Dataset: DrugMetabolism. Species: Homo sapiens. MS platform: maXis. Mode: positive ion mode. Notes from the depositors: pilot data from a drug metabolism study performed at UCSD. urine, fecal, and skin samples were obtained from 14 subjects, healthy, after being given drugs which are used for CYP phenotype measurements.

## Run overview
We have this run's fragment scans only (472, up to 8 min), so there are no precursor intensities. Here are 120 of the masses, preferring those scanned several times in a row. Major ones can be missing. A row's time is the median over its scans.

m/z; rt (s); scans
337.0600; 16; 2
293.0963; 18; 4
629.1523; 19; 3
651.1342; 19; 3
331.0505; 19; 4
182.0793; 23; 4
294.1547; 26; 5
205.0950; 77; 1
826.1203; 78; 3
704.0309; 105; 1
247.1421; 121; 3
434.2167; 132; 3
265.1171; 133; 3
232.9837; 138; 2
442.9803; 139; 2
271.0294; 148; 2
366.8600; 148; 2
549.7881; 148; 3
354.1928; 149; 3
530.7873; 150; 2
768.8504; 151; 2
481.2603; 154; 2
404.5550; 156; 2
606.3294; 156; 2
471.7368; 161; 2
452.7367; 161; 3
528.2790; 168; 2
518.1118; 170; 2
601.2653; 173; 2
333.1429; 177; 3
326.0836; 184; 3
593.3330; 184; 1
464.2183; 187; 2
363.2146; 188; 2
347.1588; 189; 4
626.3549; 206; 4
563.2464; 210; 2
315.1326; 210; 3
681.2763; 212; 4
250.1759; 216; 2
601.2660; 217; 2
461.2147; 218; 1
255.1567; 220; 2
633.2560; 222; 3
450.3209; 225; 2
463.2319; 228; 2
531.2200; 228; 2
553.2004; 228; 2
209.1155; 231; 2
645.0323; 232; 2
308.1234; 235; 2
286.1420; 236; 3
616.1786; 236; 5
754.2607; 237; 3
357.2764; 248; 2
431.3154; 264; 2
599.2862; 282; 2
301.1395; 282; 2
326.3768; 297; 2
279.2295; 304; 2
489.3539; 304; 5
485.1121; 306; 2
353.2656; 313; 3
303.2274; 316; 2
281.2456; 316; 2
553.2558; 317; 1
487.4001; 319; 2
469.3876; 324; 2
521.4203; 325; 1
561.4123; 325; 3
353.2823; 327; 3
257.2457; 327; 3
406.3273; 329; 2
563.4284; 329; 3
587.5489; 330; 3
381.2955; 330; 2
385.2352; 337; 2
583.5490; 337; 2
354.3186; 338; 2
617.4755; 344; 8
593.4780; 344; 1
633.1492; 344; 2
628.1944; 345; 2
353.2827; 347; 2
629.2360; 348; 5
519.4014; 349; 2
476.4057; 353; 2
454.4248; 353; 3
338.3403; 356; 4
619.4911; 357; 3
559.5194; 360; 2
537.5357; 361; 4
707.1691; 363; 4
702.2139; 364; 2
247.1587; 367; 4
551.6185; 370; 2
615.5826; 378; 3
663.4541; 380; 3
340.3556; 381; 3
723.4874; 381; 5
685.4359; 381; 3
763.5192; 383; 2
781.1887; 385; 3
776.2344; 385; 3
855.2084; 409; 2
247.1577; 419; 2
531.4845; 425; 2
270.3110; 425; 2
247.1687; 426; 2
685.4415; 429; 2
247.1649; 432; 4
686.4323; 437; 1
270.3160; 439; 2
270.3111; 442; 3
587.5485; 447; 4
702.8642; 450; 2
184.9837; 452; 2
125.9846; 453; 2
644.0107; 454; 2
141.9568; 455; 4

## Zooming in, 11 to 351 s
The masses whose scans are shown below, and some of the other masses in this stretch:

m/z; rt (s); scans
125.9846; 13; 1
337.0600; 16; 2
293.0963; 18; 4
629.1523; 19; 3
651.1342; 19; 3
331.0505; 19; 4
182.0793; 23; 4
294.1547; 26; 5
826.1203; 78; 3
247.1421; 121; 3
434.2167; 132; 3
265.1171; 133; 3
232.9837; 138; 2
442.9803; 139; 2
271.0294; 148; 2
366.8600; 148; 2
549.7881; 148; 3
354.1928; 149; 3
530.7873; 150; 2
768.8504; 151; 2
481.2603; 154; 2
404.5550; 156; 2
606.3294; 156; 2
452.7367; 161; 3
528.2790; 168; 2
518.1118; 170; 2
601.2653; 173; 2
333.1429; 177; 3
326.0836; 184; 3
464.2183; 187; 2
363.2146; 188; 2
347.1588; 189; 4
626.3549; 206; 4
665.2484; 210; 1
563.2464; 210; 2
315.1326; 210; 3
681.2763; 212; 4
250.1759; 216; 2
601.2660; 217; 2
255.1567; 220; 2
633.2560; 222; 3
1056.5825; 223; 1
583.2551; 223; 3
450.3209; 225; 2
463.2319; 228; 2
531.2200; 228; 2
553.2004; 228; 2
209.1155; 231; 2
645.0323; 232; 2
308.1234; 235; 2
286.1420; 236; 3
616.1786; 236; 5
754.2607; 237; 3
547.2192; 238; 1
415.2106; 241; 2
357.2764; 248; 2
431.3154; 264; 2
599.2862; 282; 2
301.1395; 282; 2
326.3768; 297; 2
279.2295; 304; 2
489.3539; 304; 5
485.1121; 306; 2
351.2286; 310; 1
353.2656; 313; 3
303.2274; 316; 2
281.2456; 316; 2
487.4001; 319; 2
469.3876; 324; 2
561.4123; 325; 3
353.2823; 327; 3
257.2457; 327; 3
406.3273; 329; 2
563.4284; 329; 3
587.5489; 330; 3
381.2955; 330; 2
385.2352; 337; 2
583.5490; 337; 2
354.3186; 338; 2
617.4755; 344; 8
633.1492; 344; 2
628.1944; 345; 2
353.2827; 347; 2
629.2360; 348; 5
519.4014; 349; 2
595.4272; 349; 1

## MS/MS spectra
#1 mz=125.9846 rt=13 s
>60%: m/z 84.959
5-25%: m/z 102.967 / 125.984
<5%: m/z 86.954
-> Reads as calcium adduct ion (CaC3H4NO2+). This scan alone may not settle the call.

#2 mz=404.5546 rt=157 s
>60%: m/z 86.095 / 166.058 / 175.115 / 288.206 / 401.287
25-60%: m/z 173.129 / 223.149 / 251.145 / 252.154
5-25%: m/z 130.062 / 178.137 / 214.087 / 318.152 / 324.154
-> Fragments with one fitting formula: 86.095 C5H12N+. Possible markers: 86.095 (leucine or isoleucine immonium).

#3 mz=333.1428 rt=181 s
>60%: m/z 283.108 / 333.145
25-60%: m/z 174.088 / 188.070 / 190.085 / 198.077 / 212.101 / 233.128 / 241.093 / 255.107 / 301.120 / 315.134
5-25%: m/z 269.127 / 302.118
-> Best ion formula, uncertain: C17H21N2O5+. The call may need more than this one scan.
Peak assignments:
m/z 333.145 precursor
m/z 315.134 C17H19N2O4+ loss of H2O
m/z 283.108 C16H15N2O3+
m/z 269.127 C16H17N2O2+ loss of CH2O2 + H2O
m/z 233.128 C13H17N2O2+ loss of C4H4O3
m/z 190.085 C11H12NO2+ loss of C6H9NO3
m/z 188.070 C11H10NO2+ loss of C6H11NO3

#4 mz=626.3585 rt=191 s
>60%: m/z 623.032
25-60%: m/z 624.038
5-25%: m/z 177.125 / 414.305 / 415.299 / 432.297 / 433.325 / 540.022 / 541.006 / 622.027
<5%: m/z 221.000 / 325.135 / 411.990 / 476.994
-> Best ion formula, uncertain: C32H52NO11+. This scan alone may not settle the call. Much of the strong signal is not assigned to this ion.

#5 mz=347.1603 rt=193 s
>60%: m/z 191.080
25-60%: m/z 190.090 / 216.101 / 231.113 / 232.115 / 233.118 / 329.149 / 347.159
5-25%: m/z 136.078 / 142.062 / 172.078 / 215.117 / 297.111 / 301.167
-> Best ion formula, uncertain: C18H23N2O5+.
Peak assignments:
m/z 347.159 precursor
m/z 329.149 C18H21N2O4+ loss of H2O
m/z 233.118 C14H17O3+ loss of C4H6N2O2
m/z 232.115 C10H18NO5+ loss of C8H5N
m/z 231.113 C13H15N2O2+ loss of C5H8O3
m/z 216.101 C13H14NO2+ loss of C5H9NO3
m/z 215.117 C13H15N2O+ loss of C5H8O4
m/z 191.080 C10H11N2O2+ loss of C8H12O3

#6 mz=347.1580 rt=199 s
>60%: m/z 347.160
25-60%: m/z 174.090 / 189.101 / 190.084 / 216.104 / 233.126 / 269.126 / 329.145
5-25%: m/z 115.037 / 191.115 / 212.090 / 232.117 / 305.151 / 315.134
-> Losses from the precursor: H2O to 329.145.

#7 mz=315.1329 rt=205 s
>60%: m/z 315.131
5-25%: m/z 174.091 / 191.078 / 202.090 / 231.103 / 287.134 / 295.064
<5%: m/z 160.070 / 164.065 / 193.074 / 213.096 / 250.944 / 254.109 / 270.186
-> Unassigned.

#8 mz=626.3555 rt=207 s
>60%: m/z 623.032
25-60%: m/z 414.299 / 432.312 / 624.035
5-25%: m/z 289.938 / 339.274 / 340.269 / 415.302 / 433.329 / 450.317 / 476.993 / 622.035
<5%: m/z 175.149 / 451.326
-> The ion is C32H52NO11+. This scan alone may not settle the call. Much of the strong signal is not assigned to this ion.

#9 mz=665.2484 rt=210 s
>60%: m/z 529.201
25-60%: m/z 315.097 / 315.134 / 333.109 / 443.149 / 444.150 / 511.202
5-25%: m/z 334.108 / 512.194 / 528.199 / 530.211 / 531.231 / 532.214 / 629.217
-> Formula candidates: C38H37N2O9+ 0.20.

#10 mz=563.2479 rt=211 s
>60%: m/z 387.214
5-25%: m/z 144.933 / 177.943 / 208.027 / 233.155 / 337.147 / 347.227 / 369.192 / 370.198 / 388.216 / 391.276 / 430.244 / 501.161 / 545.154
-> Best ion formula, uncertain: C27H40NaO11+. This scan alone may not settle the call.
Peak assignments:
m/z 369.192 C19H29O7+ loss of C8H11NaO4

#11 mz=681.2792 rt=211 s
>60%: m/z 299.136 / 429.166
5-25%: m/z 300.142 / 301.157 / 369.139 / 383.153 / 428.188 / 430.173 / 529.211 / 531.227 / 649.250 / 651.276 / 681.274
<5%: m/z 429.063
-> Losses from the precursor: CH4O to 649.250.

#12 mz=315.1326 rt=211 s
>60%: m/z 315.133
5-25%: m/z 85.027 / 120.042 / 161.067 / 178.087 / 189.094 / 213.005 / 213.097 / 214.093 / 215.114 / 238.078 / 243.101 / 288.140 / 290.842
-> Unassigned.

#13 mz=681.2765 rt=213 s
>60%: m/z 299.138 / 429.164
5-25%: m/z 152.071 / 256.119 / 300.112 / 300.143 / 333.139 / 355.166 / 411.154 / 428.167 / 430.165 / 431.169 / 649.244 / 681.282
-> Losses from the precursor: CH4O to 649.244.

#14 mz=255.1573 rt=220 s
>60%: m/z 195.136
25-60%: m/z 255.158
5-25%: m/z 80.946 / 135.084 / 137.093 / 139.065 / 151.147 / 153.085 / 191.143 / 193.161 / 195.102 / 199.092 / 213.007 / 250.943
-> Best ion formula, uncertain: C12H24NaO4+.
Peak assignments:
m/z 255.158 precursor
m/z 199.092 C8H16NaO4+ loss of C4H8
m/z 151.147 C11H19+
m/z 137.093 C7H14NaO+ loss of C5H10O3

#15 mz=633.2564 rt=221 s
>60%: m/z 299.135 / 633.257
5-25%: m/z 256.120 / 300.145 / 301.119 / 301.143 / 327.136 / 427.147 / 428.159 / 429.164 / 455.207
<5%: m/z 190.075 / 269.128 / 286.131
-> Best ion formula, uncertain: C33H37N4O9+. The call may need more than this one scan.
Peak assignments:
m/z 633.257 precursor
m/z 300.145 C14H22NO6+
m/z 286.131 C19H16N3+

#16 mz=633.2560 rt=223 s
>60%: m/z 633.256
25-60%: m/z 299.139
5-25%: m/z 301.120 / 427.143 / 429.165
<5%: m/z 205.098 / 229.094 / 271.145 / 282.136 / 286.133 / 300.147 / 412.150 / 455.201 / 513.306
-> Best ion formula, uncertain: C33H37N4O9+. The call may need more than this one scan.
Peak assignments:
m/z 633.256 precursor
m/z 300.147 C20H18N3+
m/z 286.133 C19H16N3+
m/z 205.098 C11H13N2O2+

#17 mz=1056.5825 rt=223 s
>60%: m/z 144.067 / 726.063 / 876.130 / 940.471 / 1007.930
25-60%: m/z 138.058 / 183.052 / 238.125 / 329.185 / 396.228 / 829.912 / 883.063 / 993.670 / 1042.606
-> Best ion formula, uncertain: C53H86NO20+. This ion alone may not settle the call.

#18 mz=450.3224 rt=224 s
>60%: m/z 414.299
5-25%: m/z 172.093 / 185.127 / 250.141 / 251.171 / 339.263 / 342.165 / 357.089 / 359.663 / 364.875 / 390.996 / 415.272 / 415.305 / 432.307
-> C26H44NO5+; most likely C26H43NO5 as [M+H]+. No structure assigned. Likely class: Steroids and steroid derivatives.
Peak assignments:
m/z 432.307 C26H42NO4+ loss of H2O
m/z 414.299 C26H40NO3+ loss of 2 H2O
m/z 250.141 C14H20NO3+

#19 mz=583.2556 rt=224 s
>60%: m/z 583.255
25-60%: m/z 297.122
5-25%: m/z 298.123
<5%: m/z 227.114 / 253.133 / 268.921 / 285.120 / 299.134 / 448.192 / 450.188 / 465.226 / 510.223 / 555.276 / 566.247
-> C33H35N4O6+; most likely C33H34N4O6 as [M+H]+. No structure assigned.
Structure candidates for C33H34N4O6 [M+H]+, most likely first:
C=CC1=C(C)C(=O)NC1=Cc1[nH]c(Cc2[nH]c3c(c2CCC(=O)O)C(C)C2=C(C=C)C(=O)NC2=C3)c(CCC(=O)O)c1C (0.15)
COc1cn2c(c(Cc3c4n(cc(OC)c3=O)-c3c(ccnc3CC(C)C)C4O)c1=O)C(=O)c1ccnc(CC(C)C)c1-2 (in silico) (0.03)
something else (0.82)
Peak assignments:
m/z 583.255 precursor
m/z 510.223 C32H32NO5+ loss of CH3N3O
m/z 450.188 C26H28NO6+ loss of C7H7N3
m/z 448.192 C30H26NO3+ loss of C3H9N3O3
m/z 299.134 C12H19N4O5+
m/z 297.122 C17H17N2O3+
m/z 253.133 C16H17N2O+

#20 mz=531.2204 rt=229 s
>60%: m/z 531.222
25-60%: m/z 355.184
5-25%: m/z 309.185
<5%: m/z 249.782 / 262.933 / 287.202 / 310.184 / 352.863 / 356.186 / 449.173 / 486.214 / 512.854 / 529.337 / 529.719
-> Best ion formula, uncertain: C26H36NaO10+. This scan alone may not settle the call.
Peak assignments:
m/z 531.222 precursor
m/z 449.173 C21H30NaO9+ loss of C5H6O
m/z 355.184 C20H28NaO4+ loss of C6H8O6
m/z 309.185 C21H25O2+

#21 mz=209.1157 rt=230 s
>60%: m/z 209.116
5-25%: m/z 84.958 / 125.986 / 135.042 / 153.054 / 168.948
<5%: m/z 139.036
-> The ion is C12H17O3+. This scan alone may not settle the call.

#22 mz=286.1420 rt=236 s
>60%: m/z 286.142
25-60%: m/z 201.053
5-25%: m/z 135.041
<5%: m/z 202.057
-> Piperine, C17H19NO3, [M+H]+, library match (level 2). SMILES O=C(C=CC=Cc1ccc2c(c1)OCO2)N1CCCCC1. Class: Alkaloids and derivatives.
Peak assignments:
m/z 286.142 precursor
m/z 201.053 C12H9O3+ (*C(=O)C=CC=Cc1ccc2c(c1)OCO2)

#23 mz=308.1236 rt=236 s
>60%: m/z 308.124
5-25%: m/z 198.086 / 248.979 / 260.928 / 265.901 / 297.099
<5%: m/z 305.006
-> Elutes with scan 22, and the two masses fit one molecule, C17H19NO3, as [M+H]+ there and [M+Na]+ here. So this ion is probably C17H19NNaO3+.

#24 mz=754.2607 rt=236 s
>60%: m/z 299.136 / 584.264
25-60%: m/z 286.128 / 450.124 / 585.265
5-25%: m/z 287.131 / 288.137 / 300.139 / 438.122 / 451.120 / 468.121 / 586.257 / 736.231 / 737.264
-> No confident match or formula.

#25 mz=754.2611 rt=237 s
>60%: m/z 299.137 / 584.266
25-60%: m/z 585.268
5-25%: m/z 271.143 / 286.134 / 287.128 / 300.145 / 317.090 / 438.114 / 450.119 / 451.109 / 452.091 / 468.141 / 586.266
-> Unknown.

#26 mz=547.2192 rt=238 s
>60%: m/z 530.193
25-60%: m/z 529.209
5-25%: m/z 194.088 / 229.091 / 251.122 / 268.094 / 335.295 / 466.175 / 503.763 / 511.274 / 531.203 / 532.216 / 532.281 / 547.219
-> Losses from the precursor: NH3 to 530.193, H2O to 529.209.

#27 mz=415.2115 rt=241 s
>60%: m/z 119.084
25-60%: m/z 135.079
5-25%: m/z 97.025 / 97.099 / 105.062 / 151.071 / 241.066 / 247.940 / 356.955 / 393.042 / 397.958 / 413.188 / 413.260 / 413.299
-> Best ion formula, uncertain: C24H31O6+.
Structure candidates for C24H30O6 [M+H]+, most likely first:
Dimethyldibenzylidene sorbitol, Cc1ccc(C2OC3COC(c4ccc(C)c(C)c4)OC3C(C(O)CO)O2)cc1C (0.13)
CCc1ccc(C2OC3COC(c4ccc(CC)cc4)OC3C(C(O)CO)O2)cc1 (0.09)
something else (0.78)
Peak assignments:
m/z 135.079 C9H11O+
m/z 119.084 C9H11+

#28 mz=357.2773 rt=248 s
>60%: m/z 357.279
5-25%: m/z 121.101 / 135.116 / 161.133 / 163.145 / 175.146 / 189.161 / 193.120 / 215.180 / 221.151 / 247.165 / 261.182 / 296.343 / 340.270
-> Best ion formula, uncertain: C24H37O2+.
Peak assignments:
m/z 357.279 precursor
m/z 261.182 C17H25O2+ loss of C7H12
m/z 247.165 C16H23O2+ loss of C8H14
m/z 221.151 C14H21O2+ loss of C10H16
m/z 215.180 C16H23+ loss of C8H14O2
m/z 193.120 C12H17O2+ loss of C12H20
m/z 189.161 C14H21+ loss of C10H16O2
m/z 175.146 C13H19+ loss of C11H18O2
m/z 161.133 C12H17+ loss of C12H20O2
m/z 135.116 C10H15+
m/z 121.101 C9H13+

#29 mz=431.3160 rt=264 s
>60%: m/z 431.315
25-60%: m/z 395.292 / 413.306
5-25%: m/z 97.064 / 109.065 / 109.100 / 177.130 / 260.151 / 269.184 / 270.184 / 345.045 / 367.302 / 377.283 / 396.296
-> The ion is C27H43O4+.

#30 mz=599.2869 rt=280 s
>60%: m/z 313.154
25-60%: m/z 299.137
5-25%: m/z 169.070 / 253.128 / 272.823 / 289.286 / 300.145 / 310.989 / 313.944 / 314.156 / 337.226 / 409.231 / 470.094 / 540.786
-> C34H39N4O6+; most likely C34H38N4O6 as [M+H]+. No structure assigned. Likely class: Tetrapyrroles and derivatives. This scan alone may not settle the call.
Structure candidates for C34H38N4O6 [M+H]+, most likely first:
C=CC1=C(C)C(=O)NC1=Cc1[nH]c(C(C)c2[nH]c(C=C3NC(=O)C(C)=C3C=C)c(C)c2CCC(=O)O)c(CCC(=O)O)c1C (0.06)
C=CC1=C(C)C(=Cc2[nH]c(Cc3[nH]c(C=C4NC(=O)C(C)=C4C=C)c(C)c3CCC(=O)O)c(CCC(=O)OC)c2C)NC1=O (0.04)
C=CC1=C(C)C(=Cc2[nH]c(Cc3[nH]c(C=C4NC(=O)C(C)=C4C=C)c(C)c3CCC(=O)OC)c(CCC(=O)O)c2C)NC1=O (0.04)
C=CC1=C(C)C(=O)NC1=Cc1[nH]c(Cc2[nH]c(C=C3NC(=O)C(C)=C3C=C)c(C)c2CCC(=O)OC)c(CCC(=O)O)c1C (0.03)
something else (0.83)
Peak assignments:
m/z 337.226 C22H29N2O+
m/z 300.145 C14H22NO6+
m/z 253.128 C11H17N4O3+

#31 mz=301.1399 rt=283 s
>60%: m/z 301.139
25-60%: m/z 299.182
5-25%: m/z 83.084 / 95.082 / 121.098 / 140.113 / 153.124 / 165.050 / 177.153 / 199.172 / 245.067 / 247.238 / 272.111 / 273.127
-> Best ion formula, uncertain: C16H22NaO4+. This scan alone may not settle the call.

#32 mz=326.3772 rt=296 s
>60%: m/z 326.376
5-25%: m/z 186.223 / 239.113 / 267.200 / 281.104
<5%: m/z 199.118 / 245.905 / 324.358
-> Best ion formula, uncertain: C22H48N+.

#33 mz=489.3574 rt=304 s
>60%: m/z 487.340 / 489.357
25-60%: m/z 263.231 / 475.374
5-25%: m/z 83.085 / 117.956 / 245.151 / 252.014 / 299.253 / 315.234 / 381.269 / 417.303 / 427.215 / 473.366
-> Best ion formula, uncertain: C28H50NaO5+. This ion alone may not settle the call.

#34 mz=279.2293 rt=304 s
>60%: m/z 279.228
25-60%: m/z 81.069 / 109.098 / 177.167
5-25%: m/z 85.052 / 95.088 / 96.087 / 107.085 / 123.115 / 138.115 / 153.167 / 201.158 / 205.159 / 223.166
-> The ion is C18H31O2+. This scan alone may not settle the call.

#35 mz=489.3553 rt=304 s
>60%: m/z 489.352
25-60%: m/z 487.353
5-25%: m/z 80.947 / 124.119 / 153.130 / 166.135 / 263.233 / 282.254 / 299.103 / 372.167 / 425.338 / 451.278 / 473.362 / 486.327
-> Best ion formula, uncertain: C30H49O5+. This scan alone may not settle the call.

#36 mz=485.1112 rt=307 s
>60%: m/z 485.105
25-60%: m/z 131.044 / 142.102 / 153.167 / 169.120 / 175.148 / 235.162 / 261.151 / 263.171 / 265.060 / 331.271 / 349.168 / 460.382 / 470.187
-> Best ion formula, uncertain: C23H21F3N2NaO3S+. This ion alone may not settle the call.

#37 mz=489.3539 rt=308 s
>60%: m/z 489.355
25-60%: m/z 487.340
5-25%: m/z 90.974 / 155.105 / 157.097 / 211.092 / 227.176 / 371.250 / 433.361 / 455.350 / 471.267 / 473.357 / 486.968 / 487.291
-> Best ion formula, uncertain: C30H49O5+. This scan alone may not settle the call.

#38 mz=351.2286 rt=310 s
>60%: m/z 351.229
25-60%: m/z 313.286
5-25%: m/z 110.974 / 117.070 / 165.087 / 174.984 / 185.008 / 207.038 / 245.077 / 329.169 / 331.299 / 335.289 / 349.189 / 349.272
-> The ion is C22H32NaO2+. This ion alone may not settle the call. Much of the strong signal is not assigned to this ion.

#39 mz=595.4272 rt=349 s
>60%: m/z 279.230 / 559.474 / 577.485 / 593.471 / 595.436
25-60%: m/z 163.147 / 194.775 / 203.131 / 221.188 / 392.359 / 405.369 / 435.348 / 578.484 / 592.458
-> Not annotated.

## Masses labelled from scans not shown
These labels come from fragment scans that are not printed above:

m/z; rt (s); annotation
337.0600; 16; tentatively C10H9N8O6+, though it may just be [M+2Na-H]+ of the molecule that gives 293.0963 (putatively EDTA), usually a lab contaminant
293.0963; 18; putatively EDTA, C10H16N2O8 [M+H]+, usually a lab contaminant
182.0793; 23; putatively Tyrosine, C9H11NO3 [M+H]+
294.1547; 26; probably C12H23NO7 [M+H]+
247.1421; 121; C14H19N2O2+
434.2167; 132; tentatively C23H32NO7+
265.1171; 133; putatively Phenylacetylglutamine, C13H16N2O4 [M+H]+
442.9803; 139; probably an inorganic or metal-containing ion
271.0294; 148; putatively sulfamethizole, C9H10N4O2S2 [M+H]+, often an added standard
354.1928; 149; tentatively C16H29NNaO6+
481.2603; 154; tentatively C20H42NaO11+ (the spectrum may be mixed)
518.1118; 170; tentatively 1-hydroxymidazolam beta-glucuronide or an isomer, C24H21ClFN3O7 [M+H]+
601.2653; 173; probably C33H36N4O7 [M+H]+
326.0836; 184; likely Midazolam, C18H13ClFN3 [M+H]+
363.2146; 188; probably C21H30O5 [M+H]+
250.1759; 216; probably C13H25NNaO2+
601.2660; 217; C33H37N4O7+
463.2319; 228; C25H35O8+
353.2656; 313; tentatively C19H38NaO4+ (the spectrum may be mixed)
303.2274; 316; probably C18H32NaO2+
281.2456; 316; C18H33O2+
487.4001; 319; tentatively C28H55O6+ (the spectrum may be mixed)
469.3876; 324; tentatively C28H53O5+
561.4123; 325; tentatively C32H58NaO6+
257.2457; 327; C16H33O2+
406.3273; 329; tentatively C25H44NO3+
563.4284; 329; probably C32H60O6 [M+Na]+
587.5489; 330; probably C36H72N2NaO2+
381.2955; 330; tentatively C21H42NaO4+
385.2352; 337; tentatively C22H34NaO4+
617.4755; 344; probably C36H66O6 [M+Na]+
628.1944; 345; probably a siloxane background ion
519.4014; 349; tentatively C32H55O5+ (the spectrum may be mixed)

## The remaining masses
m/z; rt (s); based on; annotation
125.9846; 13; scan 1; probably a calcium adduct ion
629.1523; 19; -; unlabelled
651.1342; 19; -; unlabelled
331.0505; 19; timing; probably [M+K]+ of the molecule that gives 293.0963 (putatively EDTA), usually a lab contaminant
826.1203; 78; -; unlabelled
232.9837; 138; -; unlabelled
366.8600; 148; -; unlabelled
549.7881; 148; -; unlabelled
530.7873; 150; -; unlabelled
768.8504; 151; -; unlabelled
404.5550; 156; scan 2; unlabelled
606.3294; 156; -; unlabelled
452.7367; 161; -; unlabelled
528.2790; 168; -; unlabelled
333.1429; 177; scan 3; tentatively C17H21N2O5+
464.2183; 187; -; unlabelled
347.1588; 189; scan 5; tentatively C18H23N2O5+
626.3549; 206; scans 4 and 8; tentatively C32H52NO11+ (the spectrum may be mixed)
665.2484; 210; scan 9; unlabelled
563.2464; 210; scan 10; tentatively C27H40NaO11+
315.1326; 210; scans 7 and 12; unlabelled
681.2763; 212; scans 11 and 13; unlabelled
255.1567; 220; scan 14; tentatively C12H24NaO4+
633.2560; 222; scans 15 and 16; tentatively C33H37N4O9+
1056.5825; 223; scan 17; tentatively C53H86NO20+
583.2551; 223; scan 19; probably C33H34N4O6 [M+H]+
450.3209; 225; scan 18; probably C26H43NO5 [M+H]+
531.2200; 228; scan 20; tentatively C26H36NaO10+
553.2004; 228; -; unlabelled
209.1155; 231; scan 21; probably C12H17O3+
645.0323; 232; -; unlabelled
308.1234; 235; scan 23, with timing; probably [M+Na]+ of the molecule that gives 286.1420 (putatively Piperine)
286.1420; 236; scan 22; putatively Piperine, C17H19NO3 [M+H]+
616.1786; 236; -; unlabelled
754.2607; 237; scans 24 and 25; unlabelled
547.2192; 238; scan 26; unlabelled
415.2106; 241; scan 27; tentatively C24H31O6+
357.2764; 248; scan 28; tentatively C24H37O2+
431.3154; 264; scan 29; probably C27H43O4+
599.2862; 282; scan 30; probably C34H38N4O6 [M+H]+
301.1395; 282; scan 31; tentatively C16H22NaO4+
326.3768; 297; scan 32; tentatively C22H48N+
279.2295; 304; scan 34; probably C18H31O2+
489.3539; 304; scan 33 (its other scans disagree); tentatively C28H50NaO5+
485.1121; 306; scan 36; tentatively C23H21F3N2NaO3S+
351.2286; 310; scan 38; probably C22H32NaO2+ (the spectrum may be mixed)
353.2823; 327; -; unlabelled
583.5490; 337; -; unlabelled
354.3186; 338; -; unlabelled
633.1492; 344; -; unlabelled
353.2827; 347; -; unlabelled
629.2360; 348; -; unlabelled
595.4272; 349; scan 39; unlabelled

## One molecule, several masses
- At 18 s, 2 masses probably come from one molecule, putatively EDTA (C10H16N2O8), usually a lab contaminant: 293.0963 [M+H]+ and 331.0505 [M+K]+.
- At 236 s, 2 masses probably come from one molecule, putatively Piperine (C17H19NO3): 286.1420 [M+H]+ and 308.1234 [M+Na]+.